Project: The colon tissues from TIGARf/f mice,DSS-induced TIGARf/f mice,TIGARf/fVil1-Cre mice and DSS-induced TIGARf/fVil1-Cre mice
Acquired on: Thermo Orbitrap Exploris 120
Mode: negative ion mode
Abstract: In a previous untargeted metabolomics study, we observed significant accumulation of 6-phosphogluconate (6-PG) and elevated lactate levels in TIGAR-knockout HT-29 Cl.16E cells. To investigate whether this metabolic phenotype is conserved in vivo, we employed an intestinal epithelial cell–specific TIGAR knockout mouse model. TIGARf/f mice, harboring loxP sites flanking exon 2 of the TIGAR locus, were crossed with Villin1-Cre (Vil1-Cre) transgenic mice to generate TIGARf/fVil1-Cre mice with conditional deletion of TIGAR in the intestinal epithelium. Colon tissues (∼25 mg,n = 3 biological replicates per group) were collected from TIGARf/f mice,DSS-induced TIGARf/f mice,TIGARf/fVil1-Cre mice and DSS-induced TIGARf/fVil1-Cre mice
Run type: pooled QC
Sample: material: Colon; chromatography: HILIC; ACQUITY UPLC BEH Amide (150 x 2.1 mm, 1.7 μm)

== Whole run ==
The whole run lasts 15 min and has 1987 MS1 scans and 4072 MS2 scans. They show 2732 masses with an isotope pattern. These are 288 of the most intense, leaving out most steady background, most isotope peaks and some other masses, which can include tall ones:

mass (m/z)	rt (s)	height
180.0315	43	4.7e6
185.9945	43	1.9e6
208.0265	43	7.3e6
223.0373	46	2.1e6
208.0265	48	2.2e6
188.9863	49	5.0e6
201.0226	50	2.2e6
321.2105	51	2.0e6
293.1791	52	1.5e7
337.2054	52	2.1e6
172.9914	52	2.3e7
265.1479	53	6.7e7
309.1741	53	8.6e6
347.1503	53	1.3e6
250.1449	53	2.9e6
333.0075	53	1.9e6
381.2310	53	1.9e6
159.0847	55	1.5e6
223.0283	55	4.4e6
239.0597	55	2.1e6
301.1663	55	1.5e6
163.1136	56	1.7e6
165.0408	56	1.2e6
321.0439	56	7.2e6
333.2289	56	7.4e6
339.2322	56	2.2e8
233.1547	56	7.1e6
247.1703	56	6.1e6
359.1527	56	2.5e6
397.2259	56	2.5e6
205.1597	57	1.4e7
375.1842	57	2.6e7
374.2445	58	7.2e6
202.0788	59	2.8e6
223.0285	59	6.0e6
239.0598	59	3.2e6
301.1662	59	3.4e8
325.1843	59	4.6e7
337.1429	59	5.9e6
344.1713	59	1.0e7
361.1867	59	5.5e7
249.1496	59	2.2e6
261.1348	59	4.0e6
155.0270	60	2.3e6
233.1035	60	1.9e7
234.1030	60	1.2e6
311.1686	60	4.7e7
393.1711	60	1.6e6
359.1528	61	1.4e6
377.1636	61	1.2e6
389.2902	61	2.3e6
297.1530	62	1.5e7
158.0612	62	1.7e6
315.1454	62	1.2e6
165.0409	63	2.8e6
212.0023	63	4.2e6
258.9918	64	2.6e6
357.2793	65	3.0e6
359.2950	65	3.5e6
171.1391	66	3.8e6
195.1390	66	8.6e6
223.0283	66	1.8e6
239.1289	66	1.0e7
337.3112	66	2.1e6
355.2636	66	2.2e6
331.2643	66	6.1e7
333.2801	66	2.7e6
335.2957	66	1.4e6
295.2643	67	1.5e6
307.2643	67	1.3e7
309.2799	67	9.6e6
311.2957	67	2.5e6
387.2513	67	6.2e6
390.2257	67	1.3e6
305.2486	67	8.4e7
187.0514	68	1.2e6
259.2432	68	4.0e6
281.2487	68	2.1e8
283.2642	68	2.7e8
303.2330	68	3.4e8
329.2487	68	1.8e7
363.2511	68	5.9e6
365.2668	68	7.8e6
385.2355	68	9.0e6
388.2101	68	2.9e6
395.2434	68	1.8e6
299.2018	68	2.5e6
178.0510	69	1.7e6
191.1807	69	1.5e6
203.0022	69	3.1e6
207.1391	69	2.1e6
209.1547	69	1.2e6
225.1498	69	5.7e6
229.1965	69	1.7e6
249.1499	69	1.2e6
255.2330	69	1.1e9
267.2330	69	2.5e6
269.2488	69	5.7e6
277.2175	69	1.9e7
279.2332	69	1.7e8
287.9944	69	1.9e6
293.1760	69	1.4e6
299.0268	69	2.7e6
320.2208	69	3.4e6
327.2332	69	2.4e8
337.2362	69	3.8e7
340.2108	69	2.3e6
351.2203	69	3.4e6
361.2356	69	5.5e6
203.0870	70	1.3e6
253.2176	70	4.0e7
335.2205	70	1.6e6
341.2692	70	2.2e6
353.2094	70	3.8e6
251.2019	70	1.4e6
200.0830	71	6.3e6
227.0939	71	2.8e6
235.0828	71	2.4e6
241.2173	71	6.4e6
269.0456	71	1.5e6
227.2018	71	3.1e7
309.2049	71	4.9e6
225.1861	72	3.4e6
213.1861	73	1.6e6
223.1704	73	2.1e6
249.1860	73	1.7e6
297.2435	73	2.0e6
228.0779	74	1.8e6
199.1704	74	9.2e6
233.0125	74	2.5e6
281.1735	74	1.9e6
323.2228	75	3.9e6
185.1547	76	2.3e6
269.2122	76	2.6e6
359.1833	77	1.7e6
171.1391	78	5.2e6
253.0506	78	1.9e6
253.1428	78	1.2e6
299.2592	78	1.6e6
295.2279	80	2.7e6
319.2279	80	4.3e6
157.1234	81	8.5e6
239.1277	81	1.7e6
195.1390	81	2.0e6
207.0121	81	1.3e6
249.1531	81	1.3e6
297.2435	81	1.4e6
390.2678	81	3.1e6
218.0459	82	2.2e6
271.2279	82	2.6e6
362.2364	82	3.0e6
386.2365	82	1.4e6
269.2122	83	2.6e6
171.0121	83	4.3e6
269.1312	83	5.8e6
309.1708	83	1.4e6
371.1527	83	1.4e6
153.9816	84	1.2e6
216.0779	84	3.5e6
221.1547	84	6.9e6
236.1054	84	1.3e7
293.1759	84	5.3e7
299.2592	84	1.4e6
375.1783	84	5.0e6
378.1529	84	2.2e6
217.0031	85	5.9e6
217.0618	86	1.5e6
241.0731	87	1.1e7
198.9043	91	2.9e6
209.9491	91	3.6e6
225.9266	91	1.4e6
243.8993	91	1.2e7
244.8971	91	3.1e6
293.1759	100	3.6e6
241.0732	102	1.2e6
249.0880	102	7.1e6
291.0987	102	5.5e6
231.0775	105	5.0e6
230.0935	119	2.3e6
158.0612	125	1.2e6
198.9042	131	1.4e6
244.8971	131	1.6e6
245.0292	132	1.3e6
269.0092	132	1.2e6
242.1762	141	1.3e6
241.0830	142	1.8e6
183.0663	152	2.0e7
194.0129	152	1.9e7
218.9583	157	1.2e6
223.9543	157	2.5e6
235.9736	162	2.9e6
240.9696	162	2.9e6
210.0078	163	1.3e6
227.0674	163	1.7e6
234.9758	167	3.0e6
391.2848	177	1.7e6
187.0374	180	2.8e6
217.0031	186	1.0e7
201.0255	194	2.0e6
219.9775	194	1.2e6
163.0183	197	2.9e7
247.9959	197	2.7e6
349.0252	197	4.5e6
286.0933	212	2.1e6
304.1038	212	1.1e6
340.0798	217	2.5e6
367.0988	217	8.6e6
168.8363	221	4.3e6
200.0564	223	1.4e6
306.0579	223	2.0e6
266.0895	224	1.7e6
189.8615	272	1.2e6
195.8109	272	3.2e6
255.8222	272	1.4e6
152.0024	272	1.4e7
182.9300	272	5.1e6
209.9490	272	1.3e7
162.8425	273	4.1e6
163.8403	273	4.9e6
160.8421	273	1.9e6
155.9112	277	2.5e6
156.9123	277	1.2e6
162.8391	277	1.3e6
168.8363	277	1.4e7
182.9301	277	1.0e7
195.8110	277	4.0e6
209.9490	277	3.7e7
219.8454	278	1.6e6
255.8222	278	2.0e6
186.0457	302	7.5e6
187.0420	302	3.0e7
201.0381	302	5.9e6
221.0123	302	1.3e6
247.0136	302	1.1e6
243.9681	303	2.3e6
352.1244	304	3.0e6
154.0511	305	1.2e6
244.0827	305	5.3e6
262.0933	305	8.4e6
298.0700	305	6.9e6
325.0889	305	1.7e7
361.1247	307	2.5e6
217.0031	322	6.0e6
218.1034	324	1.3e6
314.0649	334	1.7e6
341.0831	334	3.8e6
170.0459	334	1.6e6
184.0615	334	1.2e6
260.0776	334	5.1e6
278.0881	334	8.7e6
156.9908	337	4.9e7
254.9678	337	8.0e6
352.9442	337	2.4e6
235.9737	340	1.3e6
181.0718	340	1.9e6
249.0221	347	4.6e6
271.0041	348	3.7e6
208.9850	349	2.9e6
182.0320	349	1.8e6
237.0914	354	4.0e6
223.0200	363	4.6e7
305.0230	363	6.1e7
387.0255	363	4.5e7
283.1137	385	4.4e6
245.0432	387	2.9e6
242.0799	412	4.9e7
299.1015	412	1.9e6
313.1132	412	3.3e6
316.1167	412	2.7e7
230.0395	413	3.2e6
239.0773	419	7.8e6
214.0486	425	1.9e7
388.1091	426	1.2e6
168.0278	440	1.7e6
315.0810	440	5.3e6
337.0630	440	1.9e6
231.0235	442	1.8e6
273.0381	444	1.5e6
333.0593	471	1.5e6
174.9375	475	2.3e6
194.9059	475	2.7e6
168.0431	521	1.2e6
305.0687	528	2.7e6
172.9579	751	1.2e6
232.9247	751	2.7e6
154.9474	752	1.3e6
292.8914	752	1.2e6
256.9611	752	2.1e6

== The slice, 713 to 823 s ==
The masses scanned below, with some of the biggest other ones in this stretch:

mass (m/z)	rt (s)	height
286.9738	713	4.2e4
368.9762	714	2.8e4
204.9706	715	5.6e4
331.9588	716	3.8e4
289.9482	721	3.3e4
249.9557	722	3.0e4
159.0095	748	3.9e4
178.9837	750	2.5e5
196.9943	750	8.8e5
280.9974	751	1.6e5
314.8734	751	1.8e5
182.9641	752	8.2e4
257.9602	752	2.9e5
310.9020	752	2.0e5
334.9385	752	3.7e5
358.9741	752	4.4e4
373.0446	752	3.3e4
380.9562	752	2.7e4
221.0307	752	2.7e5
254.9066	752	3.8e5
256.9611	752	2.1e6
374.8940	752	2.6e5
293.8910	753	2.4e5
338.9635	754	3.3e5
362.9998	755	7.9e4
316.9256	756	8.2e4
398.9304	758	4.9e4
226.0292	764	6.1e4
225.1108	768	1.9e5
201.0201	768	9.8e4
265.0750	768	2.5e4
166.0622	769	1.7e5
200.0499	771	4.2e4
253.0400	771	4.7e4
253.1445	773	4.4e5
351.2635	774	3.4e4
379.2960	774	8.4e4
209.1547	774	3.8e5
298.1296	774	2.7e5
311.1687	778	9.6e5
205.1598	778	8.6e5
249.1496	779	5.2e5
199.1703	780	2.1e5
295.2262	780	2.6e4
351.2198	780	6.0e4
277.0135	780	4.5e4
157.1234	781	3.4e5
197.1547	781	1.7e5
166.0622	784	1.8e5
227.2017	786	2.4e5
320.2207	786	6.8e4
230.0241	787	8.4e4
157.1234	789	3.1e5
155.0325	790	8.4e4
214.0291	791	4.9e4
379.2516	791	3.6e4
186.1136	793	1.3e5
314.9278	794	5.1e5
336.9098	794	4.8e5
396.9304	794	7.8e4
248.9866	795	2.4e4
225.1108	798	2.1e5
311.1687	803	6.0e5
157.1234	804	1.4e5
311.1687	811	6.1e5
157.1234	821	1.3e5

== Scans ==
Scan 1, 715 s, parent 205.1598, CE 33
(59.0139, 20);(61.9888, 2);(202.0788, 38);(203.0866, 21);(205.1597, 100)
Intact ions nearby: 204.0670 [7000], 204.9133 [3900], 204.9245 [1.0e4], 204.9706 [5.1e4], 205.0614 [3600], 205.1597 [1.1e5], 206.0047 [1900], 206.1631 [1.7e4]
Composition C14H21O-; not identified further. This scan alone may not settle the call.

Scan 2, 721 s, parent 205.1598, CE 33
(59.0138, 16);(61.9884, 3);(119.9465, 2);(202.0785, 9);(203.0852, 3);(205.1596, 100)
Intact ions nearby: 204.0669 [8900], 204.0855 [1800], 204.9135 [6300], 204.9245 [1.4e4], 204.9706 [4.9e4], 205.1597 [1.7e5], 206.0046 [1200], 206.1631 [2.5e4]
Composition C14H21O-; not identified further. This scan alone may not settle the call.

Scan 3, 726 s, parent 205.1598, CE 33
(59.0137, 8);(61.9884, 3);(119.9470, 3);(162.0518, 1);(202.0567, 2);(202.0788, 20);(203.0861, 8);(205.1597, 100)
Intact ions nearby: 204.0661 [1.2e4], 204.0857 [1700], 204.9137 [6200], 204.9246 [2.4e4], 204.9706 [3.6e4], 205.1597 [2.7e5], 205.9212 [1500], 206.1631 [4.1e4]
Composition C14H21O-; not identified further.

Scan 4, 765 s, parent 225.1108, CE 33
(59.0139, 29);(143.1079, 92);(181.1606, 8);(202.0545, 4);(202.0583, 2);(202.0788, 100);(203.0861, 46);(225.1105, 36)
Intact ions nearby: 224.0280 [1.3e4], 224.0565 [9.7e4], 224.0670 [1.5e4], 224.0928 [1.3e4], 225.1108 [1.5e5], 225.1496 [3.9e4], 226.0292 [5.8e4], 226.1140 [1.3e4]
Composition C10H18NaO4-; not identified further. This ion alone may not settle the call.

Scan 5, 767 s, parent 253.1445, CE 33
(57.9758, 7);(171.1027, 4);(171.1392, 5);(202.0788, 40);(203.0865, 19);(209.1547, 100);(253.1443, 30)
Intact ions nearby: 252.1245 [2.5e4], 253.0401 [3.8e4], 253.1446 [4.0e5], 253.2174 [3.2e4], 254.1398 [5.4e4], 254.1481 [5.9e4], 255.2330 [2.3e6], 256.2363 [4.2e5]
Tentatively C=C1C(=O)OC(CCCCCCCC)C1C(=O)O or a related isomer (C14H22O4, [M-H]-). (p = 0.54).
Possible structures for C14H22O4 [M-H]- (probability): 0.40 C=C1C(=O)OC(CCCCCCCC)C1C(=O)O | 0.60 none of these
Annotated peaks: 171.1392: C10H19O2- (loss of C4H2O2) | 209.1547: C13H21O2- (loss of CO2) | 253.1443: precursor

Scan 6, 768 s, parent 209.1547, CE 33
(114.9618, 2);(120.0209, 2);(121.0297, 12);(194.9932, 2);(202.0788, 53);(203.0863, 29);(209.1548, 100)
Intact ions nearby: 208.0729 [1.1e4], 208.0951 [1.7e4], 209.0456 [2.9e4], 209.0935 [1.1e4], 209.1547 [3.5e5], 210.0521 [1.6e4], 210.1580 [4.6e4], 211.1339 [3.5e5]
Composition C13H21O2-; not identified further. Possibly formed in the source.

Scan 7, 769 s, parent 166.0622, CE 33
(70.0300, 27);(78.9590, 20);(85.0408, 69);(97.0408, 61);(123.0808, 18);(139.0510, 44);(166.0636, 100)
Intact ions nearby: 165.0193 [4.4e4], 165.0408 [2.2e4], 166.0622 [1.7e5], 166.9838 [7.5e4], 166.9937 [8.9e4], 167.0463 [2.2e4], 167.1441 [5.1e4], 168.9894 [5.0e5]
Composition C7H8N3O2-; not identified further. (p = 1.00).
Annotated peaks: 70.0300: C3H4NO- (loss of C4H4N2O) | 85.0408: C3H5N2O- (loss of C4H3NO) | 97.0408: C4H5N2O- (loss of C3H3NO) | 139.0510: C6H7N2O2- (loss of HCN) | 166.0636: precursor

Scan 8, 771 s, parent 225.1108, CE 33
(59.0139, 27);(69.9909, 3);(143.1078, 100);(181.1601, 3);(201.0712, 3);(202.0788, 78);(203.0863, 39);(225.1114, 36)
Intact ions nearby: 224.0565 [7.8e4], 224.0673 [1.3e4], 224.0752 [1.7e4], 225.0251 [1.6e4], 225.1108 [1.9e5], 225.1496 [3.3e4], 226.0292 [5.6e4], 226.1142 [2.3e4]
Likely formula C9H18O2 ([M-H+HCOONa]-, ion C10H18NaO4-). This ion alone may not settle the call. (p = 0.90).
Annotated peaks: 59.0139: C2H3O2- | 143.1078: C8H15O2- (loss of C2H3NaO2) | 225.1114: precursor

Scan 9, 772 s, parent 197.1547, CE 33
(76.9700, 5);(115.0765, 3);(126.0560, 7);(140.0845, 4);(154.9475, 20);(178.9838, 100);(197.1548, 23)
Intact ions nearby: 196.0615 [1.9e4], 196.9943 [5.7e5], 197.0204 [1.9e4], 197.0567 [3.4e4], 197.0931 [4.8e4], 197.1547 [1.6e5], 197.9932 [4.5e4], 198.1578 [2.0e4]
Best ion formula, uncertain: C12H21O2-. Some main peaks are unassigned, so the spectrum may be mixed. The spectrum may be mixed.

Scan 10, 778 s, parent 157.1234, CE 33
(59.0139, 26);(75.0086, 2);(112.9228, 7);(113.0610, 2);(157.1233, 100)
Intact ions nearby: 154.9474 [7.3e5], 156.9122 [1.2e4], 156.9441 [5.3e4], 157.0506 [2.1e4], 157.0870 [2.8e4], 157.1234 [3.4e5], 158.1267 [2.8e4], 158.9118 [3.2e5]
Likely formula C9H18O2 ([M-H]-, ion C9H17O2-). (p = 0.98).
Annotated peaks: 59.0139: C2H3O2- (loss of C7H14) | 113.0610: C6H9O2- (loss of C3H8) | 157.1233: precursor

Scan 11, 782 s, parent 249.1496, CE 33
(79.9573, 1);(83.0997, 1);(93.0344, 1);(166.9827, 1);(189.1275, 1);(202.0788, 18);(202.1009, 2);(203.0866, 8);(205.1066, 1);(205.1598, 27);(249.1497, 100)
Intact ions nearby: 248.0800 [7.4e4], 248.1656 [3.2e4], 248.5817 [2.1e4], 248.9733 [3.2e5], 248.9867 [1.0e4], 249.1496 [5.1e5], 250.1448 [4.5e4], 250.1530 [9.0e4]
Likely formula C15H22O3 ([M-H]-, ion C15H21O3-). (p = 0.91).
Possible structures for C15H22O3 [M-H]- (probability): 0.15 3,5-Di-Tert-Butyl-4-Hydroxybenzoic Acid, CC(C)(C)c1cc(C(=O)O)cc(C(C)(C)C)c1O | 0.03 3,5-ditert-butyl-2-hydroxybenzoic acid, CC(C)(C)c1cc(C(=O)O)c(O)c(C(C)(C)C)c1 | 0.82 none of these
Annotated peaks: 93.0344: C6H5O- | 189.1275: C13H17O- (loss of C2H4O2) | 205.1598: C14H21O- (loss of CO2) | 249.1497: precursor

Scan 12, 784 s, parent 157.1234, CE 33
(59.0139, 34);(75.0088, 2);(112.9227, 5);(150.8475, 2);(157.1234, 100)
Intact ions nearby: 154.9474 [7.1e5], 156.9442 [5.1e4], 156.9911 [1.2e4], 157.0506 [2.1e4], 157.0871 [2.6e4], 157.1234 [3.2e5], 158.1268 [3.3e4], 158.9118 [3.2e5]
Likely formula C9H18O2 ([M-H]-, ion C9H17O2-). (p = 0.94).
Possible structures for C9H18O2 [M-H]- (probability): 0.17 Heptyl acetate, CCCCCCCOC(C)=O | 0.83 none of these
Annotated peaks: 59.0139: C2H3O2- (loss of C7H14) | 157.1234: precursor

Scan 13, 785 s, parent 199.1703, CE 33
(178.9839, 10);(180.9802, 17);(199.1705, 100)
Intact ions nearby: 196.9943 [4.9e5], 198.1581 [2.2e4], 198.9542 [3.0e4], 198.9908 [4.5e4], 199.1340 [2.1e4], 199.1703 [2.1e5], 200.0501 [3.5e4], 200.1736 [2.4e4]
Best ion formula, uncertain: C12H23O2-.

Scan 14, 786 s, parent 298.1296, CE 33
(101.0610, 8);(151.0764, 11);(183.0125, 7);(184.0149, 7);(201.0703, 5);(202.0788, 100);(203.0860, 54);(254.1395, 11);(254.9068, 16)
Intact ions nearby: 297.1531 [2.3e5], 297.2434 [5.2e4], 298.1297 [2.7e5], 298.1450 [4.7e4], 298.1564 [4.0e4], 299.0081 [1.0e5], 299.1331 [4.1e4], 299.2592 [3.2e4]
Losses from the precursor: CO2 to 254.1395. Small ions: 151.0764 C9H11O2-, 101.0610 C5H9O2-.

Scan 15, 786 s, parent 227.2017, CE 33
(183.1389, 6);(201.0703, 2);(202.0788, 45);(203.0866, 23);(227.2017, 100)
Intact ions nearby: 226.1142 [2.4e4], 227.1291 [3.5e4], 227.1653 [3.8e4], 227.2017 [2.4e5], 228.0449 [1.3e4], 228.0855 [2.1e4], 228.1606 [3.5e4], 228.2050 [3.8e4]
Best ion formula, uncertain: C14H27O2-.

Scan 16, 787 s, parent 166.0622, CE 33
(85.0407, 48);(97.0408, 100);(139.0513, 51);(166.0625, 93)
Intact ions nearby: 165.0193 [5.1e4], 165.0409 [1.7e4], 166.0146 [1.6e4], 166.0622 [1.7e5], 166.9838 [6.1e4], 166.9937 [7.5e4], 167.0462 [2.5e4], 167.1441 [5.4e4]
Likely formula C7H9N3O2 ([M-H]-, ion C7H8N3O2-). (p = 0.99).
Possible structures for C7H9N3O2 [M-H]- (probability): 0.13 1-(1,2-oxazol-5-ylmethyl)imidazolidin-2-one, O=C1NCCN1Cc1ccno1 | 0.87 none of these
Annotated peaks: 85.0407: C3H5N2O- (loss of C4H3NO) | 97.0408: C4H5N2O- (loss of C3H3NO) | 139.0513: C6H7N2O2- (loss of HCN) | 166.0625: precursor

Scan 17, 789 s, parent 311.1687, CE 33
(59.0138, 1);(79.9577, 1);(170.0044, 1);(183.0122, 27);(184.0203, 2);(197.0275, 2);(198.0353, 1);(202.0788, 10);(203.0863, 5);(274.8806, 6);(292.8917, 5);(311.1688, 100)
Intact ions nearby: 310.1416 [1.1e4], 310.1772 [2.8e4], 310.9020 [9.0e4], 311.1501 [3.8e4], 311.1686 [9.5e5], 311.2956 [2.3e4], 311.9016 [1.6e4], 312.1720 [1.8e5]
Likely formula C17H28O3S ([M-H]-, ion C17H27O3S-). (p = 0.99). Likely class: Benzene and substituted derivatives.
Possible structures for C17H28O3S [M-H]- (probability): 0.08 4-undecan-3-ylbenzenesulfonic acid, CCCCCCCCC(CC)c1ccc(S(=O)(=O)O)cc1 | 0.06 C11-LAS, CCCCCCC(CCCC)c1ccc(S(=O)(=O)O)cc1 | 0.05 4-undecan-2-ylbenzenesulfonic acid, CCCCCCCCCC(C)c1ccc(S(=O)(=O)O)cc1 | 0.04 4-undecan-6-ylbenzenesulfonic acid, CCCCCC(CCCCC)c1ccc(S(=O)(=O)O)cc1 | 0.03 4-undecan-4-ylbenzenesulfonic acid, CCCCCCCC(CCC)c1ccc(S(=O)(=O)O)cc1 (in silico) | 0.74 none of these
Annotated peaks: 59.0138: C2H3O2- | 183.0122: C8H7O3S- | 197.0275: C9H9O3S- | 311.1688: precursor

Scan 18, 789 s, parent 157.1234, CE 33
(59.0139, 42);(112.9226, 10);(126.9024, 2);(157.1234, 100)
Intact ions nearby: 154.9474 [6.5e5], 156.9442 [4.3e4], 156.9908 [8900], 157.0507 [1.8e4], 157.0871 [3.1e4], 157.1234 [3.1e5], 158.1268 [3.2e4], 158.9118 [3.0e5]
Likely formula C9H18O2 ([M-H]-, ion C9H17O2-). (p = 0.94).
Possible structures for C9H18O2 [M-H]- (probability): 0.17 Heptyl acetate, CCCCCCCOC(C)=O | 0.83 none of these
Annotated peaks: 59.0139: C2H3O2- (loss of C7H14) | 157.1234: precursor

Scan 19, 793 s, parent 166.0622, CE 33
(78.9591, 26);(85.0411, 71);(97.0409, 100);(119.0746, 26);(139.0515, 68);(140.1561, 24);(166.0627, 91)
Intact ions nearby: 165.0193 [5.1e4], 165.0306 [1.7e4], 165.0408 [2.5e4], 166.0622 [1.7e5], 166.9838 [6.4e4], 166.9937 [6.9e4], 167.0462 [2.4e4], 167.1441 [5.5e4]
Likely formula C7H9N3O2 ([M-H]-, ion C7H8N3O2-). (p = 0.98).
Possible structures for C7H9N3O2 [M-H]- (probability): 0.13 1-(1,2-oxazol-5-ylmethyl)imidazolidin-2-one, O=C1NCCN1Cc1ccno1 | 0.87 none of these
Annotated peaks: 85.0411: C3H5N2O- (loss of C4H3NO) | 97.0409: C4H5N2O- (loss of C3H3NO) | 139.0515: C6H7N2O2- (loss of HCN) | 166.0627: precursor

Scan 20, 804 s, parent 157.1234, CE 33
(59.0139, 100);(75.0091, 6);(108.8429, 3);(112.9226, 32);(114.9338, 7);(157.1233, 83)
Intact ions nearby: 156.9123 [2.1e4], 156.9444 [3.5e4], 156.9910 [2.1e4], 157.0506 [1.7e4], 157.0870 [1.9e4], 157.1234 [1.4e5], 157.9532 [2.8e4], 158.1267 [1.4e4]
Likely formula C9H18O2 ([M-H]-, ion C9H17O2-). (p = 0.98).
Possible structures for C9H18O2 [M-H]- (probability): 0.10 Heptyl acetate, CCCCCCCOC(C)=O | 0.07 3,5,5-trimethyl-hexanoic acid, CC(CC(=O)O)CC(C)(C)C | 0.83 none of these
Annotated peaks: 59.0139: C2H3O2- (loss of C7H14) | 157.1233: precursor

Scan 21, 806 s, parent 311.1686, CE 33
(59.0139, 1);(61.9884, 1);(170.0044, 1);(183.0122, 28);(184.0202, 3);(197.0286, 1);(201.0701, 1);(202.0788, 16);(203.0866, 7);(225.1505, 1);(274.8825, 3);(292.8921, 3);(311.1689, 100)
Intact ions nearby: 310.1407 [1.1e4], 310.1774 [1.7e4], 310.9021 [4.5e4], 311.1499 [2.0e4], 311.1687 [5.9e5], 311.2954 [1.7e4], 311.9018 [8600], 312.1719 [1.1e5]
Likely formula C17H28O3S ([M-H]-, ion C17H27O3S-). (p = 0.99). Likely class: Benzene and substituted derivatives.
Possible structures for C17H28O3S [M-H]- (probability): 0.08 4-undecan-3-ylbenzenesulfonic acid, CCCCCCCCC(CC)c1ccc(S(=O)(=O)O)cc1 | 0.06 C11-LAS, CCCCCCC(CCCC)c1ccc(S(=O)(=O)O)cc1 | 0.05 4-undecan-2-ylbenzenesulfonic acid, CCCCCCCCCC(C)c1ccc(S(=O)(=O)O)cc1 | 0.04 4-undecan-6-ylbenzenesulfonic acid, CCCCCC(CCCCC)c1ccc(S(=O)(=O)O)cc1 | 0.03 4-undecan-4-ylbenzenesulfonic acid, CCCCCCCC(CCC)c1ccc(S(=O)(=O)O)cc1 (in silico) | 0.74 none of these
Annotated peaks: 183.0122: C8H7O3S- | 184.0202: C8H8O3S-• | 197.0286: C9H9O3S- | 311.1689: precursor

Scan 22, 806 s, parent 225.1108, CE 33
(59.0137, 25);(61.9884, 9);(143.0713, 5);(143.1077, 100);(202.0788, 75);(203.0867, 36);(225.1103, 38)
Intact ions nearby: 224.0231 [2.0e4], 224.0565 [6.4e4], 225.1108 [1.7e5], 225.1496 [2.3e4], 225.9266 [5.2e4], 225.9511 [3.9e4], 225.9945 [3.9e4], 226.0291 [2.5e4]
Likely formula C9H18O2 ([M-H+HCOONa]-, ion C10H18NaO4-). This ion alone may not settle the call. (p = 0.90).
Annotated peaks: 59.0137: C2H3O2- | 143.0713: C7H11O3- (loss of C3H7NaO) | 143.1077: C8H15O2- (loss of C2H3NaO2) | 225.1103: precursor

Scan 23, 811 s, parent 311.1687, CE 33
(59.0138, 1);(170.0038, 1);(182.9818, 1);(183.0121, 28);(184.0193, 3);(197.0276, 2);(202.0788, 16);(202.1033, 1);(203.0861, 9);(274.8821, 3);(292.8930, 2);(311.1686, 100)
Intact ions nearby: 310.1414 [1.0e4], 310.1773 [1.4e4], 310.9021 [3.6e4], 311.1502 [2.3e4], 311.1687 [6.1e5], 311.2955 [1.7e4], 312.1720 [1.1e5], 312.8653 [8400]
Likely formula C17H28O3S ([M-H]-, ion C17H27O3S-). (p = 0.99). Likely class: Benzene and substituted derivatives.
Possible structures for C17H28O3S [M-H]- (probability): 0.08 4-undecan-3-ylbenzenesulfonic acid, CCCCCCCCC(CC)c1ccc(S(=O)(=O)O)cc1 | 0.06 C11-LAS, CCCCCCC(CCCC)c1ccc(S(=O)(=O)O)cc1 | 0.05 4-undecan-2-ylbenzenesulfonic acid, CCCCCCCCCC(C)c1ccc(S(=O)(=O)O)cc1 | 0.04 4-undecan-6-ylbenzenesulfonic acid, CCCCCC(CCCCC)c1ccc(S(=O)(=O)O)cc1 | 0.03 4-undecan-4-ylbenzenesulfonic acid, CCCCCCCC(CCC)c1ccc(S(=O)(=O)O)cc1 (in silico) | 0.74 none of these
Annotated peaks: 59.0138: C2H3O2- | 183.0121: C8H7O3S- | 184.0193: C8H8O3S-• | 197.0276: C9H9O3S- | 311.1686: precursor

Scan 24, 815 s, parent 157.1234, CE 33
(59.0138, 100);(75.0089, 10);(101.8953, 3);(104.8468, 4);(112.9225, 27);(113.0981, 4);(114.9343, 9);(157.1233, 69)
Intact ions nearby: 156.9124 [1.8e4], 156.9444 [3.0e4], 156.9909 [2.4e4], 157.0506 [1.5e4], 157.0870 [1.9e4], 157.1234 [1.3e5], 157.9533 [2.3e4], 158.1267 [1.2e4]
Likely formula C9H18O2 ([M-H]-, ion C9H17O2-). (p = 0.97).
Possible structures for C9H18O2 [M-H]- (probability): 0.10 Heptyl acetate, CCCCCCCOC(C)=O | 0.07 3,5,5-trimethyl-hexanoic acid, CC(CC(=O)O)CC(C)(C)C | 0.83 none of these
Annotated peaks: 59.0138: C2H3O2- (loss of C7H14) | 157.1233: precursor

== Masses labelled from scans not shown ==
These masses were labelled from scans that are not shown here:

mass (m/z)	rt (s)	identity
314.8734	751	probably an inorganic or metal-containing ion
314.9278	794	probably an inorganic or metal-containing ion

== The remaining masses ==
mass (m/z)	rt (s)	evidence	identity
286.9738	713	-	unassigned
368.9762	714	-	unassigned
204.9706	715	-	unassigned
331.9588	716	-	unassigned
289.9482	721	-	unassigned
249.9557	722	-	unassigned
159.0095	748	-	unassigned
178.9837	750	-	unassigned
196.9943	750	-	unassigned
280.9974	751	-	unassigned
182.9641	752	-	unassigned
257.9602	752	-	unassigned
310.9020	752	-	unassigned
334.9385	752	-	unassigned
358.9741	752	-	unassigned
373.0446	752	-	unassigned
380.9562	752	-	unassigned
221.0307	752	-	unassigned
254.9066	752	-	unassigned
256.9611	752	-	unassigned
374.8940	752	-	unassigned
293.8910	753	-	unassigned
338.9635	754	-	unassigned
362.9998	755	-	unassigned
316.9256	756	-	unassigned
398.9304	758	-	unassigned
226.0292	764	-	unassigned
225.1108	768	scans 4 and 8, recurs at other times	probably C9H18O2 [M-H+HCOONa]- (perhaps background, or a peak's tail)
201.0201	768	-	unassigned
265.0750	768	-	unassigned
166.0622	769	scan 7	C7H8N3O2-
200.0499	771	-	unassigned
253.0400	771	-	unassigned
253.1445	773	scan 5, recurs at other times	tentatively C=C1C(=O)OC(CCCCCCCC)C1C(=O)O or an isomer, C14H22O4 [M-H]- (perhaps background, or a peak's tail)
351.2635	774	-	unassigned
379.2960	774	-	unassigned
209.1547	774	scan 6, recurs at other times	probably C13H21O2- (perhaps background, or a peak's tail)
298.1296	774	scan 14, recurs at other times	unassigned (perhaps background, or a peak's tail)
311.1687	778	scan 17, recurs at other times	probably C17H28O3S [M-H]- (perhaps background, or a peak's tail)
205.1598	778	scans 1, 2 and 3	probably C14H21O-
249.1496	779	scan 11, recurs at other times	probably C15H22O3 [M-H]- (perhaps background, or a peak's tail)
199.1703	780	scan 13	tentatively C12H23O2-
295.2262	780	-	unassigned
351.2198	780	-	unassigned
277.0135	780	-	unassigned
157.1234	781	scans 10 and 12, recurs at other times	probably C9H18O2 [M-H]- (perhaps background, or a peak's tail)
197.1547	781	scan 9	tentatively C12H21O2- (the spectrum may be mixed)
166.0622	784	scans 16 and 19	probably C7H9N3O2 [M-H]-
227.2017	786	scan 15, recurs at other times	tentatively C14H27O2- (perhaps background, or a peak's tail)
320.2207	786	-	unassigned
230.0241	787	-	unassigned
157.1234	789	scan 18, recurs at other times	probably C9H18O2 [M-H]- (perhaps background, or a peak's tail)
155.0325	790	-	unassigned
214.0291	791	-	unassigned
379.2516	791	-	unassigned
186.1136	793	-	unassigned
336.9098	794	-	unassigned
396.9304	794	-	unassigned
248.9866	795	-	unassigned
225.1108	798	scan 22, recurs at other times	probably C9H18O2 [M-H+HCOONa]- (perhaps background, or a peak's tail)
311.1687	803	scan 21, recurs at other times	probably C17H28O3S [M-H]- (perhaps background, or a peak's tail)
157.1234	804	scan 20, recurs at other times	probably C9H18O2 [M-H]- (perhaps background, or a peak's tail)
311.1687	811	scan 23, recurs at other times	probably C17H28O3S [M-H]- (perhaps background, or a peak's tail)
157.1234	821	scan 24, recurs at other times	probably C9H18O2 [M-H]- (perhaps background, or a peak's tail)